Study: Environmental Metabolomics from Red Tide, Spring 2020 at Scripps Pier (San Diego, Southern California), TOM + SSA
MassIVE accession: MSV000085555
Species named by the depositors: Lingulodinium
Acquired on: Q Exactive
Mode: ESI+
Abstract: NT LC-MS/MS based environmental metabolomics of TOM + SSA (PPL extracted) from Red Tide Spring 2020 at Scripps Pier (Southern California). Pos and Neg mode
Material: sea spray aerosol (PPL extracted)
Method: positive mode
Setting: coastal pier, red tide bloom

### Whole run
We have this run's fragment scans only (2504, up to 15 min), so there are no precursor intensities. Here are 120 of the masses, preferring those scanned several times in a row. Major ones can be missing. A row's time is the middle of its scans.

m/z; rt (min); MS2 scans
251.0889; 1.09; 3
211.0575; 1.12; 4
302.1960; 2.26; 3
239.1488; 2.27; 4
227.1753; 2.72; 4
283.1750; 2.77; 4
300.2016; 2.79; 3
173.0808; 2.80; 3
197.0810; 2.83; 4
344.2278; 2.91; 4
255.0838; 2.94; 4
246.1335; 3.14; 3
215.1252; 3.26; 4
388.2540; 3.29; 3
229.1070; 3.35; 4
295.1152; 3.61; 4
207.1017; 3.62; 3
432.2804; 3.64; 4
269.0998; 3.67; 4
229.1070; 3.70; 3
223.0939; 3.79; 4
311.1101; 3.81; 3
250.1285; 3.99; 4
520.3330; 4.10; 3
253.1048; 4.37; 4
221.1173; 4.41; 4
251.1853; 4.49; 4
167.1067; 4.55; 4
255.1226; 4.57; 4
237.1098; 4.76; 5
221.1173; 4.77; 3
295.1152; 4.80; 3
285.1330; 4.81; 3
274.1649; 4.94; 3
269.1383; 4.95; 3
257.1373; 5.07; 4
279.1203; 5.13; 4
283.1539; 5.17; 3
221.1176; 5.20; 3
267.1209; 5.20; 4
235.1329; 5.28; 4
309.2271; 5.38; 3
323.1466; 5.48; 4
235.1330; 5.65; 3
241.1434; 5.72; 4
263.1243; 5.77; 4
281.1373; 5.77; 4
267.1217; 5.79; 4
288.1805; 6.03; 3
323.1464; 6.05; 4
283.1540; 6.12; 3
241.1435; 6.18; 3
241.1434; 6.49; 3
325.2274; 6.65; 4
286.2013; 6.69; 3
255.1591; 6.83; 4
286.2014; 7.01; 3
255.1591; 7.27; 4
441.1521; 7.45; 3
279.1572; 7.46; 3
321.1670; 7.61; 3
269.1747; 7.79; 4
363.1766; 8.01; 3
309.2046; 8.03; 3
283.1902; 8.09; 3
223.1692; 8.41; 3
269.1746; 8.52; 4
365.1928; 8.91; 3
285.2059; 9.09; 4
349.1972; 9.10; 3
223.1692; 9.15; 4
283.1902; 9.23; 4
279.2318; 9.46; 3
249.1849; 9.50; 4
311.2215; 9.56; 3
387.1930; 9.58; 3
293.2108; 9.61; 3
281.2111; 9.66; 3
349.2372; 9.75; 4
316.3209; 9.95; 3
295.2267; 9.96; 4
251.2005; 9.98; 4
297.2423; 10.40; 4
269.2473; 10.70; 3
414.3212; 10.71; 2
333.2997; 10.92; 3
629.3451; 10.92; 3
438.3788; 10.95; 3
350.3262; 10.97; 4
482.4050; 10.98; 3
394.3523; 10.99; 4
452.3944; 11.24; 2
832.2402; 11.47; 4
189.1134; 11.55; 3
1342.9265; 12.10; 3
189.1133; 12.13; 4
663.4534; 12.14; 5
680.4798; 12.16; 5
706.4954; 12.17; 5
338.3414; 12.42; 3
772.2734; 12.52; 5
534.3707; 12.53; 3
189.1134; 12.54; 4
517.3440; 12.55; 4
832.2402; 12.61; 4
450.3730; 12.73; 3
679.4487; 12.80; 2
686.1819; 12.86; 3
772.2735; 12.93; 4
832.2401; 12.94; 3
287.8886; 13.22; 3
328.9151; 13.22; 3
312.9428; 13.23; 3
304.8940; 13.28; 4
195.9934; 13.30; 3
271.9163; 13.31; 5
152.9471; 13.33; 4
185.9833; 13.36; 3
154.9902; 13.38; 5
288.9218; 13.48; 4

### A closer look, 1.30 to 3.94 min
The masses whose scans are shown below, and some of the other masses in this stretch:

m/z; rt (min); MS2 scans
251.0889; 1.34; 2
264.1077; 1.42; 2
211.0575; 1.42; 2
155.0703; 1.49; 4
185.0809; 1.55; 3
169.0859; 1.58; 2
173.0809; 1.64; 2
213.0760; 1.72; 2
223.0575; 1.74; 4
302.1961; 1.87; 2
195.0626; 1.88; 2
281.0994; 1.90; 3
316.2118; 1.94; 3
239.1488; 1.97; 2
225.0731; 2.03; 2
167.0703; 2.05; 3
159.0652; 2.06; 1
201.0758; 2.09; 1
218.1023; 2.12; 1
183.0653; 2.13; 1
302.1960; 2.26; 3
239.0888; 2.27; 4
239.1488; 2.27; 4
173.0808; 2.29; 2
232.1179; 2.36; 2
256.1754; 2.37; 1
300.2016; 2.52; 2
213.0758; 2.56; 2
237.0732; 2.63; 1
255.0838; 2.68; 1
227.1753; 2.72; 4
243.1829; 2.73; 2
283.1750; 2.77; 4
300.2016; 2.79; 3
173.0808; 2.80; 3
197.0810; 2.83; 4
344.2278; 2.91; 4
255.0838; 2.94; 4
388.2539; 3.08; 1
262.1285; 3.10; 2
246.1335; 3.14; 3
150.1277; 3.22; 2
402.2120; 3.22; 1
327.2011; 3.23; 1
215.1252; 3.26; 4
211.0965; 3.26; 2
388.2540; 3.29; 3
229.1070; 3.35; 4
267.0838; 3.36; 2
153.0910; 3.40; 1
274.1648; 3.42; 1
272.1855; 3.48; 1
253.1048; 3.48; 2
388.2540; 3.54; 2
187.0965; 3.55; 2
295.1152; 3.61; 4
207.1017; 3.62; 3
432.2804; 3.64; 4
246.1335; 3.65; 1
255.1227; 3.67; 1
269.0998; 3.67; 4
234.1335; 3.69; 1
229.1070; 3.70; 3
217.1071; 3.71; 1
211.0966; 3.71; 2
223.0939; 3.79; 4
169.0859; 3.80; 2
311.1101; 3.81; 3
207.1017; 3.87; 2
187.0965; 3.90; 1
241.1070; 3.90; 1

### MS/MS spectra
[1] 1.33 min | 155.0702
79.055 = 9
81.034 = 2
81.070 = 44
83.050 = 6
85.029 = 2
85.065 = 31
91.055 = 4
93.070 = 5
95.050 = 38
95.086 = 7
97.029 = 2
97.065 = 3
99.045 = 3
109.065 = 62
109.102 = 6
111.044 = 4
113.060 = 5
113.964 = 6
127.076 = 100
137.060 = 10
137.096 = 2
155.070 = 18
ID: Ion formula C8H11O3+; adduct and structure open. Estimated probability 1.00.
Fragment ions: 155.070 precursor | 137.060 C8H9O2+ loss of H2O | 127.076 C7H11O2+ loss of CO | 113.060 C6H9O2+ loss of C2H2O | 109.065 C7H9O+ loss of CH2O2 | 95.050 C6H7O+ loss of C2H4O2 | 93.070 C7H9+ loss of CH2O3 | 85.065 C5H9O+ loss of C3H2O2 | 83.050 C5H7O+ loss of C3H4O2 | 81.070 C6H9+ loss of C2H2O3 | 79.055 C6H7+ loss of C2H4O3

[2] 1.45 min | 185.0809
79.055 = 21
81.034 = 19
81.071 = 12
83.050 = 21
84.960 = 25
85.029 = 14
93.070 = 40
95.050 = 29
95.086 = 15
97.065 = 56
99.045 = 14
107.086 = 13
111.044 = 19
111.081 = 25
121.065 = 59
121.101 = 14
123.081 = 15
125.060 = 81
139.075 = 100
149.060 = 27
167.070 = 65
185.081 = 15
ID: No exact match. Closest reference: Hydroxyphenyllactic acid, O=C(O)C(O)Cc1ccc(O)cc1 ([M+H]+ 183.0652), shifted by +2.0157 (+H2). So [M+H]+ of C9H12O4. Treat the relationship as a lead only.
Fragment ions: 185.081 precursor | 167.070 C9H11O3+ loss of H2O | 149.060 C9H9O2+ loss of 2 H2O | 139.075 C8H11O2+ loss of CH2O2 | 125.060 C7H9O2+ loss of C2H4O2 | 121.065 C8H9O+ loss of CH2O2 + H2O | 111.081 C7H11O+ loss of C2H2O3 | 97.065 C6H9O+ loss of C3H4O3 | 95.086 C7H11+ loss of C2H2O4 | 95.050 C6H7O+ loss of C3H6O3 | 93.070 C7H9+ loss of C2H4O4 | 85.029 C4H5O2+ | 81.071 C6H9+ | 79.055 C6H7+

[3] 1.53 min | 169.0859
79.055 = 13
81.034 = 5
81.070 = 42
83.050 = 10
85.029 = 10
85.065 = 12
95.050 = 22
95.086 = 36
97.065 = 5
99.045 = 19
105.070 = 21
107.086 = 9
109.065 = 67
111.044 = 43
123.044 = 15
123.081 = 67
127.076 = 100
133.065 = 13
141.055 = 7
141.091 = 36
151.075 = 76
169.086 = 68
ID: Ion formula C9H13O3+; adduct and structure open. Estimated probability 1.00.
Fragment ions: 169.086 precursor | 151.075 C9H11O2+ loss of H2O | 141.091 C8H13O2+ loss of CO | 141.055 C7H9O3+ loss of C2H4 | 133.065 C9H9O+ loss of 2 H2O | 127.076 C7H11O2+ loss of C2H2O | 123.044 C7H7O2+ loss of C2H6O | 111.044 C6H7O2+ loss of C3H6O | 109.065 C7H9O+ loss of C2H4O2 | 107.086 C8H11+ loss of CH2O3 | 105.070 C8H9+ loss of CH2O2 + H2O | 99.045 C5H7O2+ loss of C4H6O | 97.065 C6H9O+ loss of C3H4O2 | 95.086 C7H11+ loss of C2H2O3 | 95.050 C6H7O+ loss of C3H6O2 | 85.065 C5H9O+ loss of C4H4O2 | 85.029 C4H5O2+ loss of C5H8O | 83.050 C5H7O+ loss of C4H6O2 | 81.070 C6H9+ loss of C3H4O3 | 81.034 C5H5O+ loss of C4H8O2 | 79.055 C6H7+ loss of C3H6O3

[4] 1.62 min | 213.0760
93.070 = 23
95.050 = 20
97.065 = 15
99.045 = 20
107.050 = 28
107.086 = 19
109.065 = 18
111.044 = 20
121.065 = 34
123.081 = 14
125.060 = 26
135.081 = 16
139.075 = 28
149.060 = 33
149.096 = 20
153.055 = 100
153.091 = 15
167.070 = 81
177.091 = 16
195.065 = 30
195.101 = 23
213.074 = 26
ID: Ion formula C10H13O5+; adduct and structure open. Estimated probability 1.00.
Fragment ions: 213.074 precursor | 195.065 C10H11O4+ loss of H2O | 167.070 C9H11O3+ loss of CH2O2 | 153.055 C8H9O3+ loss of C2H4O2 | 149.060 C9H9O2+ loss of CH2O2 + H2O | 139.075 C8H11O2+ loss of C2H2O3 | 125.060 C7H9O2+ loss of C3H4O3 | 121.065 C8H9O+ loss of C2H4O4 | 111.044 C6H7O2+ | 109.065 C7H9O+ | 107.086 C8H11+ | 107.050 C7H7O+ | 99.045 C5H7O2+ | 97.065 C6H9O+ | 95.050 C6H7O+ | 93.070 C7H9+

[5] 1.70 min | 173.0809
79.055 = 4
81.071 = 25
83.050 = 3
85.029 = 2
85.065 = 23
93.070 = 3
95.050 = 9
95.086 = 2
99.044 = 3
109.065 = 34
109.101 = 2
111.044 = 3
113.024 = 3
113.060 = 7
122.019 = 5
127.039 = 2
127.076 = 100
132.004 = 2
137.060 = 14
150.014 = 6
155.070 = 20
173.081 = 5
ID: Ion formula C8H13O4+; adduct and structure open. Estimated probability 1.00.
Fragment ions: 173.081 precursor | 155.070 C8H11O3+ loss of H2O | 137.060 C8H9O2+ loss of 2 H2O | 127.076 C7H11O2+ loss of CH2O2 | 113.060 C6H9O2+ loss of C2H4O2 | 109.065 C7H9O+ loss of CH2O2 + H2O | 95.050 C6H7O+ loss of C2H6O3 | 85.065 C5H9O+ loss of C3H4O3 | 81.071 C6H9+ loss of C2H4O4

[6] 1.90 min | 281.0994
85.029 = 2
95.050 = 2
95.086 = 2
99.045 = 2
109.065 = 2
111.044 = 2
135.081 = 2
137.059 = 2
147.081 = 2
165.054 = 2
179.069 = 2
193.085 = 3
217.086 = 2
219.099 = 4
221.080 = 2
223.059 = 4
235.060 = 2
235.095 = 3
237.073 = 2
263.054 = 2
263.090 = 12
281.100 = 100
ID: Ion C12H18NaO6+, likely [M+Na]+ of C12H18O6; structure open. Estimated probability 0.85.
Fragment ions: 281.100 precursor | 263.090 C12H16NaO5+ loss of H2O | 237.073 C10H14NaO5+ loss of C2H4O | 235.095 C11H16NaO4+ loss of CH2O2 | 223.059 C9H12NaO5+ loss of C3H6O | 221.080 C10H14NaO4+ loss of C2H4O2 | 219.099 C11H16NaO3+ loss of CH2O3 | 179.069 C8H12NaO3+ | 147.081 C10H11O+ | 137.059 C8H9O2+ | 111.044 C6H7O2+ | 109.065 C7H9O+ | 99.045 C5H7O2+ | 95.086 C7H11+ | 95.050 C6H7O+ | 85.029 C4H5O2+

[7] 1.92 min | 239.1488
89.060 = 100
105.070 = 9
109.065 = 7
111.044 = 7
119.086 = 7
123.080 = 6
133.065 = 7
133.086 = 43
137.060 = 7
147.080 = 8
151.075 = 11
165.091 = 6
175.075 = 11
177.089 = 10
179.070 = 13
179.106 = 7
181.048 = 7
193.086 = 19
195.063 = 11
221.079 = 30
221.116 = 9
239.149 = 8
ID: Tentatively pentaethylene glycol, OCCOCCOCCOCCOCCO or a related isomer (C10H22O6, [M+H]+). Estimated probability 0.58.
Fragment ions: 239.149 precursor | 151.075 C9H11O2+ | 137.060 C8H9O2+ | 119.086 C9H11+ | 111.044 C6H7O2+ | 109.065 C7H9O+ | 105.070 C8H9+ | 89.060 C4H9O2+
Possible structures for C10H22O6 [M+H]+ (probability): pentaethylene glycol, OCCOCCOCCOCCOCCO, p=43% | none of these, p=57%

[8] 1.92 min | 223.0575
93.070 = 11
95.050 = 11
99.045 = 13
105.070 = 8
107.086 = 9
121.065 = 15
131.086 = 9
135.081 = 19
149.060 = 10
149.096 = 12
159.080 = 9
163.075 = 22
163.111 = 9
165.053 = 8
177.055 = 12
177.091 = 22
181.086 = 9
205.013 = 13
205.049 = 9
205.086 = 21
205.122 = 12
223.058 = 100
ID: Neutral losses: H2O to 205.049. By mass alone: 121.065 C8H9O+, 99.045 C5H7O2+, 95.050 C6H7O+, 93.070 C7H9+.

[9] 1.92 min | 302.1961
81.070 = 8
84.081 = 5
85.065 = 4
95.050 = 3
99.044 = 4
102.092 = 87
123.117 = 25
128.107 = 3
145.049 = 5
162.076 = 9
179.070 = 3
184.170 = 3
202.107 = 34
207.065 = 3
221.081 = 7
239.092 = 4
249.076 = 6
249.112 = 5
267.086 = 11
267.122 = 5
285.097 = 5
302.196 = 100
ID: Tentatively CC1(C)CC(O)CC(C)(C)N1CCOC(=O)CCC(=O)O or a related isomer (C15H27NO5, [M+H]+). Estimated probability 0.51.
Fragment ions: 302.196 precursor | 202.107 C9H16NO4+ | 162.076 C6H12NO4+ | 145.049 C6H9O4+ | 123.117 C9H15+ | 102.092 C5H12NO+ | 99.044 C5H7O2+ | 85.065 C5H9O+ | 84.081 C5H10N+ | 81.070 C6H9+
Possible structures for C15H27NO5 [M+H]+ (probability): CC1(C)CC(O)CC(C)(C)N1CCOC(=O)CCC(=O)O, p=27% | CC1(C)CC(OC(=O)CCC(=O)O)CC(C)(C)N1CCO, p=5% | none of these, p=68%

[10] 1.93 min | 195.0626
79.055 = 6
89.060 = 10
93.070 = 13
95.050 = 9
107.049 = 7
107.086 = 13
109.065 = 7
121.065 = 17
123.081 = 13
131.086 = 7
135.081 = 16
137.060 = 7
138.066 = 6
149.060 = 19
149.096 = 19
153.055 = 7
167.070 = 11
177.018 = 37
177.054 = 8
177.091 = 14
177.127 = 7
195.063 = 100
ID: Best ion formula, uncertain: C8H12NaO4+. Estimated probability 0.59.
Fragment ions: 195.063 precursor | 153.055 C8H9O3+ | 137.060 C8H9O2+ | 121.065 C8H9O+ | 109.065 C7H9O+ loss of CH3NaO3 | 107.049 C7H7O+ | 95.050 C6H7O+ | 93.070 C7H9+ | 89.060 C4H9O2+ | 79.055 C6H7+

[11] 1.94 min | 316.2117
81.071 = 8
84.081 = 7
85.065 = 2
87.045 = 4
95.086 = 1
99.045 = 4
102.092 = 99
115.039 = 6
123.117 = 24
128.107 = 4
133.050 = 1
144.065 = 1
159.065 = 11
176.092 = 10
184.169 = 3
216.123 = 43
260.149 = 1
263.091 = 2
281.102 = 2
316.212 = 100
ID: [M+H]+ of C16H29NO5; best candidate, uncertain: COC(=O)CCC(=O)OCCN1C(C)(C)CC(O)CC1(C)C. Estimated probability 0.62.
Fragment ions: 316.212 precursor | 216.123 C10H18NO4+ | 176.092 C7H14NO4+ | 159.065 C7H11O4+ | 123.117 C9H15+ | 115.039 C5H7O3+ | 102.092 C5H12NO+ | 99.045 C5H7O2+ | 84.081 C5H10N+ | 81.071 C6H9+
Possible structures for C16H29NO5 [M+H]+ (probability): COC(=O)CCC(=O)OCCN1C(C)(C)CC(O)CC1(C)C, p=62% | C=C(CC(=O)OC)OOCCN1C(C)(C)CC(O)CC1(C)C, p=7% | COC(=O)CCC(=O)OCCN1C(C)(C)CCC(O)C1(C)C, p=5% | none of these, p=26%

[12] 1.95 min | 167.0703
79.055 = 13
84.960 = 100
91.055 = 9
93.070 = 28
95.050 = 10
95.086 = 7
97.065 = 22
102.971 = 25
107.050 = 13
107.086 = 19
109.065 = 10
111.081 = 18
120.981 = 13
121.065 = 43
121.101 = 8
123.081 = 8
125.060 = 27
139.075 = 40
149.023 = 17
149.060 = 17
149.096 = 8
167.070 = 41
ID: Ion formula C9H11O3+; adduct and structure open. Estimated probability 1.00.
Fragment ions: 167.070 precursor | 149.060 C9H9O2+ loss of H2O | 139.075 C8H11O2+ loss of CO | 125.060 C7H9O2+ loss of C2H2O | 121.065 C8H9O+ loss of CH2O2 | 111.081 C7H11O+ loss of C2O2 | 109.065 C7H9O+ loss of C2H2O2 | 107.050 C7H7O+ loss of C2H4O2 | 97.065 C6H9O+ loss of C3H2O2 | 95.086 C7H11+ loss of C2O3 | 95.050 C6H7O+ loss of C3H4O2 | 93.070 C7H9+ loss of C2H2O3 | 91.055 C7H7+ loss of C2H4O3 | 79.055 C6H7+ loss of C3H4O3

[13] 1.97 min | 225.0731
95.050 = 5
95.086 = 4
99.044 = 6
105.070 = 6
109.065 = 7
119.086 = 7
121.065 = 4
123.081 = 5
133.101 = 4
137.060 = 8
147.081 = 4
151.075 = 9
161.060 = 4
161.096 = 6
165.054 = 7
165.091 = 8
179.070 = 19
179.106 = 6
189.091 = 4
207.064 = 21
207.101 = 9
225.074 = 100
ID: Best ion formula, uncertain: C9H14NaO5+. Estimated probability 0.58.
Fragment ions: 225.074 precursor | 207.064 C9H12NaO4+ loss of H2O | 165.054 C9H9O3+ | 151.075 C9H11O2+ | 137.060 C8H9O2+ | 121.065 C8H9O+ | 109.065 C7H9O+ | 105.070 C8H9+ | 99.044 C5H7O2+ | 95.086 C7H11+ | 95.050 C6H7O+

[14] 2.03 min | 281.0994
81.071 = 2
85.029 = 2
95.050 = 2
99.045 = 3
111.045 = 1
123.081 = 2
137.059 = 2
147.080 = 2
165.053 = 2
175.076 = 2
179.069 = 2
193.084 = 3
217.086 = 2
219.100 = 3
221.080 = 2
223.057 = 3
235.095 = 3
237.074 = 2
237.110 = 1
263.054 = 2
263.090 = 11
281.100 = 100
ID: Ion C12H18NaO6+, likely [M+Na]+ of C12H18O6; structure open. Estimated probability 0.93.
Fragment ions: 281.100 precursor | 263.090 C12H16NaO5+ loss of H2O | 237.110 C11H18NaO4+ loss of CO2 | 237.074 C10H14NaO5+ loss of C2H4O | 235.095 C11H16NaO4+ loss of CH2O2 | 223.057 C9H12NaO5+ loss of C3H6O | 221.080 C10H14NaO4+ loss of C2H4O2 | 219.100 C11H16NaO3+ loss of CH2O3 | 193.084 C9H14NaO3+ loss of C3H4O3 | 179.069 C8H12NaO3+ | 175.076 C11H11O2+ | 165.053 C7H10NaO3+ | 147.080 C10H11O+ | 137.059 C8H9O2+ | 111.045 C6H7O2+ | 99.045 C5H7O2+ | 95.050 C6H7O+ | 85.029 C4H5O2+ | 81.071 C6H9+

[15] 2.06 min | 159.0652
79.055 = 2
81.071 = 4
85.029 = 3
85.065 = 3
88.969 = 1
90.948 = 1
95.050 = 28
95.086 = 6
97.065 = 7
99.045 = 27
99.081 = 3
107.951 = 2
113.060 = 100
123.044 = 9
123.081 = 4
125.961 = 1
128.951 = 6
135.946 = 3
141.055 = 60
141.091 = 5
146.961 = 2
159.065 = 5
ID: Ion C7H11O4+, likely [M+H]+ of C7H10O4; structure open. Estimated probability 0.95.
Fragment ions: 159.065 precursor | 141.055 C7H9O3+ loss of H2O | 123.044 C7H7O2+ loss of 2 H2O | 113.060 C6H9O2+ loss of CH2O2 | 99.045 C5H7O2+ loss of C2H4O2 | 97.065 C6H9O+ loss of CH2O3 | 95.050 C6H7O+ loss of CH2O2 + H2O | 81.071 C6H9+ loss of CH2O4

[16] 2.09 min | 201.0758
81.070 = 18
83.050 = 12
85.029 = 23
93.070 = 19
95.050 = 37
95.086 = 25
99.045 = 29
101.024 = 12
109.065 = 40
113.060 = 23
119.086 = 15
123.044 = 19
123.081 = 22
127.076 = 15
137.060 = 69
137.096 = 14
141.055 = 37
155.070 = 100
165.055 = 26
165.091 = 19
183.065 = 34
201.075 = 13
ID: Ion formula C9H13O5+; adduct and structure open. Estimated probability 0.98.
Fragment ions: 201.075 precursor | 183.065 C9H11O4+ loss of H2O | 165.055 C9H9O3+ loss of 2 H2O | 155.070 C8H11O3+ loss of CH2O2 | 141.055 C7H9O3+ loss of C2H4O2 | 137.060 C8H9O2+ loss of CH2O2 + H2O | 127.076 C7H11O2+ loss of C2H2O3 | 123.044 C7H7O2+ loss of C2H6O3 | 113.060 C6H9O2+ loss of C3H4O3 | 109.065 C7H9O+ loss of C2H4O4 | 101.024 C4H5O3+ | 99.045 C5H7O2+ | 95.086 C7H11+ | 95.050 C6H7O+ | 93.070 C7H9+ | 85.029 C4H5O2+ | 83.050 C5H7O+ | 81.070 C6H9+

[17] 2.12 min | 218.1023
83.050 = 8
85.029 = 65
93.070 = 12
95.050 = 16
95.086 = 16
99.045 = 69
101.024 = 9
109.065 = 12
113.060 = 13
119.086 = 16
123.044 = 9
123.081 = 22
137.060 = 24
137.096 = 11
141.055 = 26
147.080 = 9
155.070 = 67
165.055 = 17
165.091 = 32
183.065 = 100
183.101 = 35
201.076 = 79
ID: Ion C9H16NO5+, likely [M+NH4]+ of C9H12O5; structure open. Estimated probability 0.99.
Fragment ions: 201.076 C9H13O5+ loss of NH3 | 183.065 C9H11O4+ loss of H2O + NH3 | 165.055 C9H9O3+ loss of 2 H2O + NH3 | 155.070 C8H11O3+ loss of CH5NO2 | 141.055 C7H9O3+ loss of C2H7NO2 | 137.060 C8H9O2+ | 123.044 C7H7O2+ | 113.060 C6H9O2+ | 109.065 C7H9O+ | 101.024 C4H5O3+ | 99.045 C5H7O2+ | 95.086 C7H11+ | 95.050 C6H7O+ | 93.070 C7H9+ | 85.029 C4H5O2+ | 83.050 C5H7O+

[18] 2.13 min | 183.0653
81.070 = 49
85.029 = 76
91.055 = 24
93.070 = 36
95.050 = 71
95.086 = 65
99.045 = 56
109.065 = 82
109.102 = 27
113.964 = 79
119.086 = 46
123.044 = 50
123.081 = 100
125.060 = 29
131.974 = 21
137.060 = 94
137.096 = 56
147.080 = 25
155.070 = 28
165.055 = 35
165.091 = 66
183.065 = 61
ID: Comes out with scan 17, and the two masses fit one molecule, C9H12O5, as [M+NH4]+ there and [M+H-H2O]+ here. The ion is then C9H11O4+.
Fragment ions: 183.065 precursor | 165.055 C9H9O3+ loss of H2O | 155.070 C8H11O3+ loss of CO | 137.060 C8H9O2+ loss of CH2O2 | 125.060 C7H9O2+ loss of C2H2O2 | 123.044 C7H7O2+ loss of C2H4O2 | 109.065 C7H9O+ loss of C2H2O3 | 99.045 C5H7O2+ loss of C4H4O2 | 95.086 C7H11+ loss of C2O4 | 95.050 C6H7O+ loss of C3H4O3 | 93.070 C7H9+ loss of C2H2O4 | 91.055 C7H7+ loss of C2H4O4 | 85.029 C4H5O2+ loss of C5H6O2 | 81.070 C6H9+

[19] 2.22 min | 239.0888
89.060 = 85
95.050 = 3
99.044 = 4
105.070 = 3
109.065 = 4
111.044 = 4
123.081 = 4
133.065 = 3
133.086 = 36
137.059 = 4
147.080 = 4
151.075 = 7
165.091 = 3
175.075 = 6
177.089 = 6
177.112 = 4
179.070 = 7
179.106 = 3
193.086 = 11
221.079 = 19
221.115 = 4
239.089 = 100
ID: Ion C10H16NaO5+, likely [M+Na]+ of C10H16O5; structure open. Estimated probability 0.93.
Fragment ions: 239.089 precursor | 221.079 C10H14NaO4+ loss of H2O | 179.070 C10H11O3+ | 177.089 C9H14NaO2+ loss of CH2O3 | 165.091 C10H13O2+ | 151.075 C9H11O2+ | 147.080 C10H11O+ | 137.059 C8H9O2+ | 111.044 C6H7O2+ | 109.065 C7H9O+ | 105.070 C8H9+ | 99.044 C5H7O2+ | 89.060 C4H9O2+

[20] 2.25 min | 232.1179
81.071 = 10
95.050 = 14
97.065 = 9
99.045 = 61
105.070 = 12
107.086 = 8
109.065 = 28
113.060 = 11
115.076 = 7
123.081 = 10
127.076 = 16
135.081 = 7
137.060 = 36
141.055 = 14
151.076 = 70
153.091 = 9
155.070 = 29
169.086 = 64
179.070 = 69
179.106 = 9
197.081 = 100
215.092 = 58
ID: Ion C10H18NO5+, likely [M+NH4]+ of C10H14O5; structure open. Estimated probability 0.99.
Fragment ions: 215.092 C10H15O5+ loss of NH3 | 197.081 C10H13O4+ loss of H2O + NH3 | 179.070 C10H11O3+ loss of 2 H2O + NH3 | 169.086 C9H13O3+ loss of CH5NO2 | 155.070 C8H11O3+ loss of C2H7NO2 | 153.091 C9H13O2+ loss of CH5NO3 | 151.076 C9H11O2+ | 141.055 C7H9O3+ loss of C3H9NO2 | 137.060 C8H9O2+ | 127.076 C7H11O2+ | 115.076 C6H11O2+ | 113.060 C6H9O2+ | 109.065 C7H9O+ | 107.086 C8H11+ | 105.070 C8H9+ | 99.045 C5H7O2+ | 97.065 C6H9O+ | 95.050 C6H7O+ | 81.071 C6H9+

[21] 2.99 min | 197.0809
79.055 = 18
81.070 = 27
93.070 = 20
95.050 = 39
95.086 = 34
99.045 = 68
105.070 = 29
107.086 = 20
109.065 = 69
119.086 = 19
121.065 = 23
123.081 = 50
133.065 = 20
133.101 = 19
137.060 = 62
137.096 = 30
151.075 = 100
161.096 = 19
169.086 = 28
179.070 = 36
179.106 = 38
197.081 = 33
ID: Ion formula C10H13O4+; adduct and structure open. Estimated probability 1.00.
Fragment ions: 197.081 precursor | 179.070 C10H11O3+ loss of H2O | 169.086 C9H13O3+ loss of CO | 151.075 C9H11O2+ loss of CH2O2 | 137.060 C8H9O2+ loss of C2H4O2 | 133.065 C9H9O+ loss of CH2O2 + H2O | 121.065 C8H9O+ loss of C2H4O3 | 119.086 C9H11+ loss of CH2O4 | 109.065 C7H9O+ loss of C3H4O3 | 107.086 C8H11+ loss of C2H2O4 | 105.070 C8H9+ loss of C2H4O4 | 99.045 C5H7O2+ loss of C5H6O2 | 95.086 C7H11+ | 95.050 C6H7O+ | 93.070 C7H9+ | 81.070 C6H9+ | 79.055 C6H7+

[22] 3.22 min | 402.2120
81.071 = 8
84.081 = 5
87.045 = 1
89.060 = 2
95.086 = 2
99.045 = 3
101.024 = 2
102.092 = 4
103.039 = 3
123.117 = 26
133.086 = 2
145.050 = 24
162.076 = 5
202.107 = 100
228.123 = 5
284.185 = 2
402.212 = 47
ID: Ion formula C19H32NO8+; adduct and structure open. Estimated probability 0.98.
Fragment ions: 402.212 precursor | 228.123 C11H18NO4+ | 202.107 C9H16NO4+ | 162.076 C6H12NO4+ | 145.050 C6H9O4+ | 123.117 C9H15+ | 102.092 C5H12NO+ | 84.081 C5H10N+ | 81.071 C6H9+

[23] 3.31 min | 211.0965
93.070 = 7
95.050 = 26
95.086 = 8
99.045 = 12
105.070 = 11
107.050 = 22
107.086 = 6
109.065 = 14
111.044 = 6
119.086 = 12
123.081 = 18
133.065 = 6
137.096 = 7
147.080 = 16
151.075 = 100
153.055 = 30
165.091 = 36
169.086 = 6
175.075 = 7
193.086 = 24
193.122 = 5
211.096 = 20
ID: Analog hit: artemisinin | CC1CCC2C(C)C(=O)OC3OC4(C)CCC1C32OO4 | [M+H-H2O]+ | delta -54.0470 | -C4H6. That gives C11H15O4+. The link is tentative.
Fragment ions: 211.096 precursor | 193.086 C11H13O3+ loss of H2O | 175.075 C11H11O2+ loss of 2 H2O | 165.091 C10H13O2+ loss of CH2O2 | 153.055 C8H9O3+ loss of C3H6O | 151.075 C9H11O2+ loss of C2H4O2 | 147.080 C10H11O+ loss of CH2O2 + H2O | 133.065 C9H9O+ loss of C2H6O3 | 119.086 C9H11+ loss of C2H4O4 | 111.044 C6H7O2+ | 109.065 C7H9O+ | 107.086 C8H11+ | 107.050 C7H7O+ | 105.070 C8H9+ | 99.045 C5H7O2+ | 95.086 C7H11+ | 95.050 C6H7O+ | 93.070 C7H9+

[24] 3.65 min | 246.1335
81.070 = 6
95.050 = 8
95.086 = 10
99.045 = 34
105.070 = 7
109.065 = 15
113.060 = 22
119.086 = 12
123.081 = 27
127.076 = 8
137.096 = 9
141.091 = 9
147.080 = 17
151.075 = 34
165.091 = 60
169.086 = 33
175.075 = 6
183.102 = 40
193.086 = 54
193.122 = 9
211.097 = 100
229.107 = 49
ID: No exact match. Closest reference: 2-((1S)-1-Hydroxypentyl)-4-methoxy-2,3-dihydropyran-6-one, CCCCC(O)C1CC(OC)=CC(=O)O1 ([M+NH4]+ 232.1543), shifted by +13.9793 (+O -H2). That gives C11H16O5 ([M+NH4]+). The scaffold is a hypothesis.
Fragment ions: 229.107 C11H17O5+ loss of NH3 | 211.097 C11H15O4+ loss of H2O + NH3 | 193.086 C11H13O3+ loss of 2 H2O + NH3 | 183.102 C10H15O3+ loss of CH5NO2 | 169.086 C9H13O3+ loss of C2H7NO2 | 165.091 C10H13O2+ | 151.075 C9H11O2+ | 147.080 C10H11O+ | 141.091 C8H13O2+ | 119.086 C9H11+ | 113.060 C6H9O2+ | 109.065 C7H9O+ | 99.045 C5H7O2+ | 95.086 C7H11+ | 95.050 C6H7O+ | 81.070 C6H9+

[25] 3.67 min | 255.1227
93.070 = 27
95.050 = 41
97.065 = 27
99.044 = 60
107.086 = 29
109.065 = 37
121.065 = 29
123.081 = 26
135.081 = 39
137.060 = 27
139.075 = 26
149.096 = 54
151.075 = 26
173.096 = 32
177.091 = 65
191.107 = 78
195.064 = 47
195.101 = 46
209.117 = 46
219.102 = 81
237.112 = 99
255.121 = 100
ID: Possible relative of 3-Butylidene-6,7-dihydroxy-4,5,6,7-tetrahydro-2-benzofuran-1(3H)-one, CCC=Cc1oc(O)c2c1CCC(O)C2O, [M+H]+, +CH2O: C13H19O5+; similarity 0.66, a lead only. Tentative formulas, best first: C13H19O5+, score 0.97. The first would be C13H18O5 as [M+H]+. If C13H19O5+: fragment formulas: 237.112 C13H17O4+, 219.102 C13H15O3+, 209.117 C12H17O3+, 195.101 C11H15O3+, 191.107 C12H15O2+, 177.091 C11H13O2+, 173.096 C12H13O+, 151.075 C9H11O2+, 139.075 C8H11O2+, 137.060 C8H9O2+, 121.065 C8H9O+, 109.065 C7H9O+, 107.086 C8H11+, 99.044 C5H7O2+, 97.065 C6H9O+, 95.050 C6H7O+, 93.070 C7H9+. Neutral losses: H2O to 237.112, 2 H2O to 219.102, CH2O2 to 209.117, CH2O2 + H2O to 191.107.

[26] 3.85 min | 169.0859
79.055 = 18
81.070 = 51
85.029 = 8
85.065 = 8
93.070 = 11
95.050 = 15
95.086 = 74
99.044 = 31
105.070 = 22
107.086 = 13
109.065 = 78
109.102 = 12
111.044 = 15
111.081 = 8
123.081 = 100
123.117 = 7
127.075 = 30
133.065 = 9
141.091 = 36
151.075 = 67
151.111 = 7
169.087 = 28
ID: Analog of Terrein (CCCC1CC(=O)C(=O)C1=O); mass difference +14.0157, +CH2. That gives C9H12O3 ([M+H]+). The link is tentative.
Fragment ions: 169.087 precursor | 151.075 C9H11O2+ loss of H2O | 141.091 C8H13O2+ loss of CO | 133.065 C9H9O+ loss of 2 H2O | 127.075 C7H11O2+ loss of C2H2O | 111.081 C7H11O+ loss of C2H2O2 | 111.044 C6H7O2+ loss of C3H6O | 109.065 C7H9O+ loss of C2H4O2 | 107.086 C8H11+ loss of CH2O3 | 105.070 C8H9+ loss of CH2O2 + H2O | 99.044 C5H7O2+ loss of C4H6O | 95.086 C7H11+ loss of C2H2O3 | 95.050 C6H7O+ loss of C3H6O2 | 93.070 C7H9+ loss of C2H4O3 | 85.065 C5H9O+ loss of C4H4O2 | 85.029 C4H5O2+ loss of C5H8O | 81.070 C6H9+ loss of C3H4O3 | 79.055 C6H7+ loss of C3H6O3

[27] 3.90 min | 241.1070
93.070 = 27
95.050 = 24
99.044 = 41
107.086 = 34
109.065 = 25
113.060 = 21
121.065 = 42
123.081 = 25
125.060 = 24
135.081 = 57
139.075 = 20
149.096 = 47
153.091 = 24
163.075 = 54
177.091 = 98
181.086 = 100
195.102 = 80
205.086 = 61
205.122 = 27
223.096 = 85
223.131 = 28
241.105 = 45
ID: Ion formula C12H17O5+; adduct and structure open. Estimated probability 1.00.
Fragment ions: 241.105 precursor | 223.096 C12H15O4+ loss of H2O | 205.086 C12H13O3+ loss of 2 H2O | 195.102 C11H15O3+ loss of CH2O2 | 181.086 C10H13O3+ loss of C2H4O2 | 177.091 C11H13O2+ loss of CH2O2 + H2O | 163.075 C10H11O2+ loss of C2H6O3 | 153.091 C9H13O2+ loss of C3H4O3 | 139.075 C8H11O2+ | 125.060 C7H9O2+ | 121.065 C8H9O+ | 113.060 C6H9O2+ | 109.065 C7H9O+ | 107.086 C8H11+ | 99.044 C5H7O2+ | 95.050 C6H7O+ | 93.070 C7H9+

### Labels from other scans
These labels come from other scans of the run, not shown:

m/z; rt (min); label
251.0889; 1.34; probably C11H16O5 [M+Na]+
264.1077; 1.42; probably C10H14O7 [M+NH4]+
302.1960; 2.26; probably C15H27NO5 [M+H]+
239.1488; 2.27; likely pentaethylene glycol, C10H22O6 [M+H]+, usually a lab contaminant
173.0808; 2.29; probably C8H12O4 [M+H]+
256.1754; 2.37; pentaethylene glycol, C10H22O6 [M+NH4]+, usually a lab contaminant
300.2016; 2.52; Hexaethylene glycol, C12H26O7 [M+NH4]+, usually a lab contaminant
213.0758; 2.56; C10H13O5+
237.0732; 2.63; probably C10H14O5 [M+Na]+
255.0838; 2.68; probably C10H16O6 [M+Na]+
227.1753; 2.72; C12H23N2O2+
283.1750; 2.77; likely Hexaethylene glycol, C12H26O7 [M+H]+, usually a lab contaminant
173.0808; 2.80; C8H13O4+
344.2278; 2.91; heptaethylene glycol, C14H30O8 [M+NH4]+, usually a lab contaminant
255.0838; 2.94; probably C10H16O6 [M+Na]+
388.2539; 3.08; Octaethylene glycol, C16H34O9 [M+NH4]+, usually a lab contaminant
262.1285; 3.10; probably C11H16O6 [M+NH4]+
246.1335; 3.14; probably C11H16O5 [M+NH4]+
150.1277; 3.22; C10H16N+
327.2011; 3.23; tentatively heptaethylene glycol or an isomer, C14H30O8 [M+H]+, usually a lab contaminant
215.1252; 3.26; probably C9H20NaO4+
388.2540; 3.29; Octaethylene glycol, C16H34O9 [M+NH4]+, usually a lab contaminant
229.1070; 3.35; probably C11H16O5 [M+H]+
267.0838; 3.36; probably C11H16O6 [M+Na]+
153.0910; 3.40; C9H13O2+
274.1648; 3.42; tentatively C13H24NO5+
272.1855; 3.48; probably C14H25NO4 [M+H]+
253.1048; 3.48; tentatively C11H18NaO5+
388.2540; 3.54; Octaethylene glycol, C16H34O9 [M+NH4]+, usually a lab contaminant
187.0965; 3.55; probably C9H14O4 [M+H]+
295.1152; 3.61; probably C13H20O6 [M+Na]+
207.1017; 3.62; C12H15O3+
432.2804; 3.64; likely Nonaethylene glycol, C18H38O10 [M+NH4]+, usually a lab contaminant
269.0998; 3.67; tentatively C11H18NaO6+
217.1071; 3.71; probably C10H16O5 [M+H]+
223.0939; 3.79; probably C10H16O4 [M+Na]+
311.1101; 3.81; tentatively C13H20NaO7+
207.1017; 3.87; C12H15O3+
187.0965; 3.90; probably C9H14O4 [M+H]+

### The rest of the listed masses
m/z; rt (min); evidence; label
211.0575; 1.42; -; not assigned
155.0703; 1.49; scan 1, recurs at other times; C8H11O3+ (perhaps background, or a peak's tail)
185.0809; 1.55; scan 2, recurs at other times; probably C9H12O4 [M+H]+ (perhaps background, or a peak's tail)
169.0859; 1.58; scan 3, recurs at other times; C9H13O3+ (perhaps background, or a peak's tail)
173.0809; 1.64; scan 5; C8H13O4+
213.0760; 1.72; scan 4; C10H13O5+
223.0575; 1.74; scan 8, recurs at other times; not assigned (perhaps background, or a peak's tail)
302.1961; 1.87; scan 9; tentatively CC1(C)CC(O)CC(C)(C)N1CCOC(=O)CCC(=O)O or an isomer, C15H27NO5 [M+H]+, usually a lab contaminant
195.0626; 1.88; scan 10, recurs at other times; tentatively C8H12NaO4+ (perhaps background, or a peak's tail)
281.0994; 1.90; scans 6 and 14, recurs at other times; probably C12H18O6 [M+Na]+ (perhaps background, or a peak's tail)
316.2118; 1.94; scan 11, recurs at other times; tentatively COC(=O)CCC(=O)OCCN1C(C)(C)CC(O)CC1(C)C, C16H29NO5 [M+H]+, usually a lab contaminant (perhaps background, or a peak's tail)
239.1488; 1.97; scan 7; tentatively pentaethylene glycol or an isomer, C10H22O6 [M+H]+, usually a lab contaminant
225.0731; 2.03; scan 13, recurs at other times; tentatively C9H14NaO5+ (perhaps background, or a peak's tail)
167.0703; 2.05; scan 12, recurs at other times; C9H11O3+ (perhaps background, or a peak's tail)
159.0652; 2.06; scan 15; probably C7H10O4 [M+H]+
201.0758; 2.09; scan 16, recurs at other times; C9H13O5+ (perhaps background, or a peak's tail)
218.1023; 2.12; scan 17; probably C9H12O5 [M+NH4]+
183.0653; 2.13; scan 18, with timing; probably [M+H-H2O]+ of the molecule that gives 218.1023 (C9H12O5)
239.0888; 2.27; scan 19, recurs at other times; probably C10H16O5 [M+Na]+ (perhaps background, or a peak's tail)
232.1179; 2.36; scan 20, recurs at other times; probably C10H14O5 [M+NH4]+ (perhaps background, or a peak's tail)
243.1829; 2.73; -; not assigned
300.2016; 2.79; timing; probably [M+NH4]+ of the molecule that gives 283.1750 (likely Hexaethylene glycol), usually a lab contaminant
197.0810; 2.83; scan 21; C10H13O4+
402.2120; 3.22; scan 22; C19H32NO8+
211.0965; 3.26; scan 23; C11H15O4+
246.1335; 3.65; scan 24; probably C11H16O5 [M+NH4]+
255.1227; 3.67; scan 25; not assigned
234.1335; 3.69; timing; probably [M+NH4]+ of the molecule that gives 217.1071 (C10H16O5)
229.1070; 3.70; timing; probably [M+H]+ of the molecule that gives 246.1335 (C11H16O5)
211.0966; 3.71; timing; probably [M+H-H2O]+ of the molecule that gives 246.1335 (C11H16O5)
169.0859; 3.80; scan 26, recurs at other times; probably C9H12O3 [M+H]+ (perhaps background, or a peak's tail)
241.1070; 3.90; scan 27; C12H17O5+

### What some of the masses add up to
- At 2.12 min, 2 masses probably come from one molecule, C9H12O5: 218.1023 [M+NH4]+ and 183.0653 [M+H-H2O]+.
- At 2.77 min, 2 masses probably come from one molecule, likely Hexaethylene glycol (C12H26O7), usually a lab contaminant: 283.1750 [M+H]+ and 300.2016 [M+NH4]+.
- At 3.65 min, 3 masses probably come from one molecule, C11H16O5: 246.1335 [M+NH4]+, 229.1070 [M+H]+ and 211.0966 [M+H-H2O]+.
- At 3.71 min, 2 masses probably come from one molecule, C10H16O5: 217.1071 [M+H]+ and 234.1335 [M+NH4]+.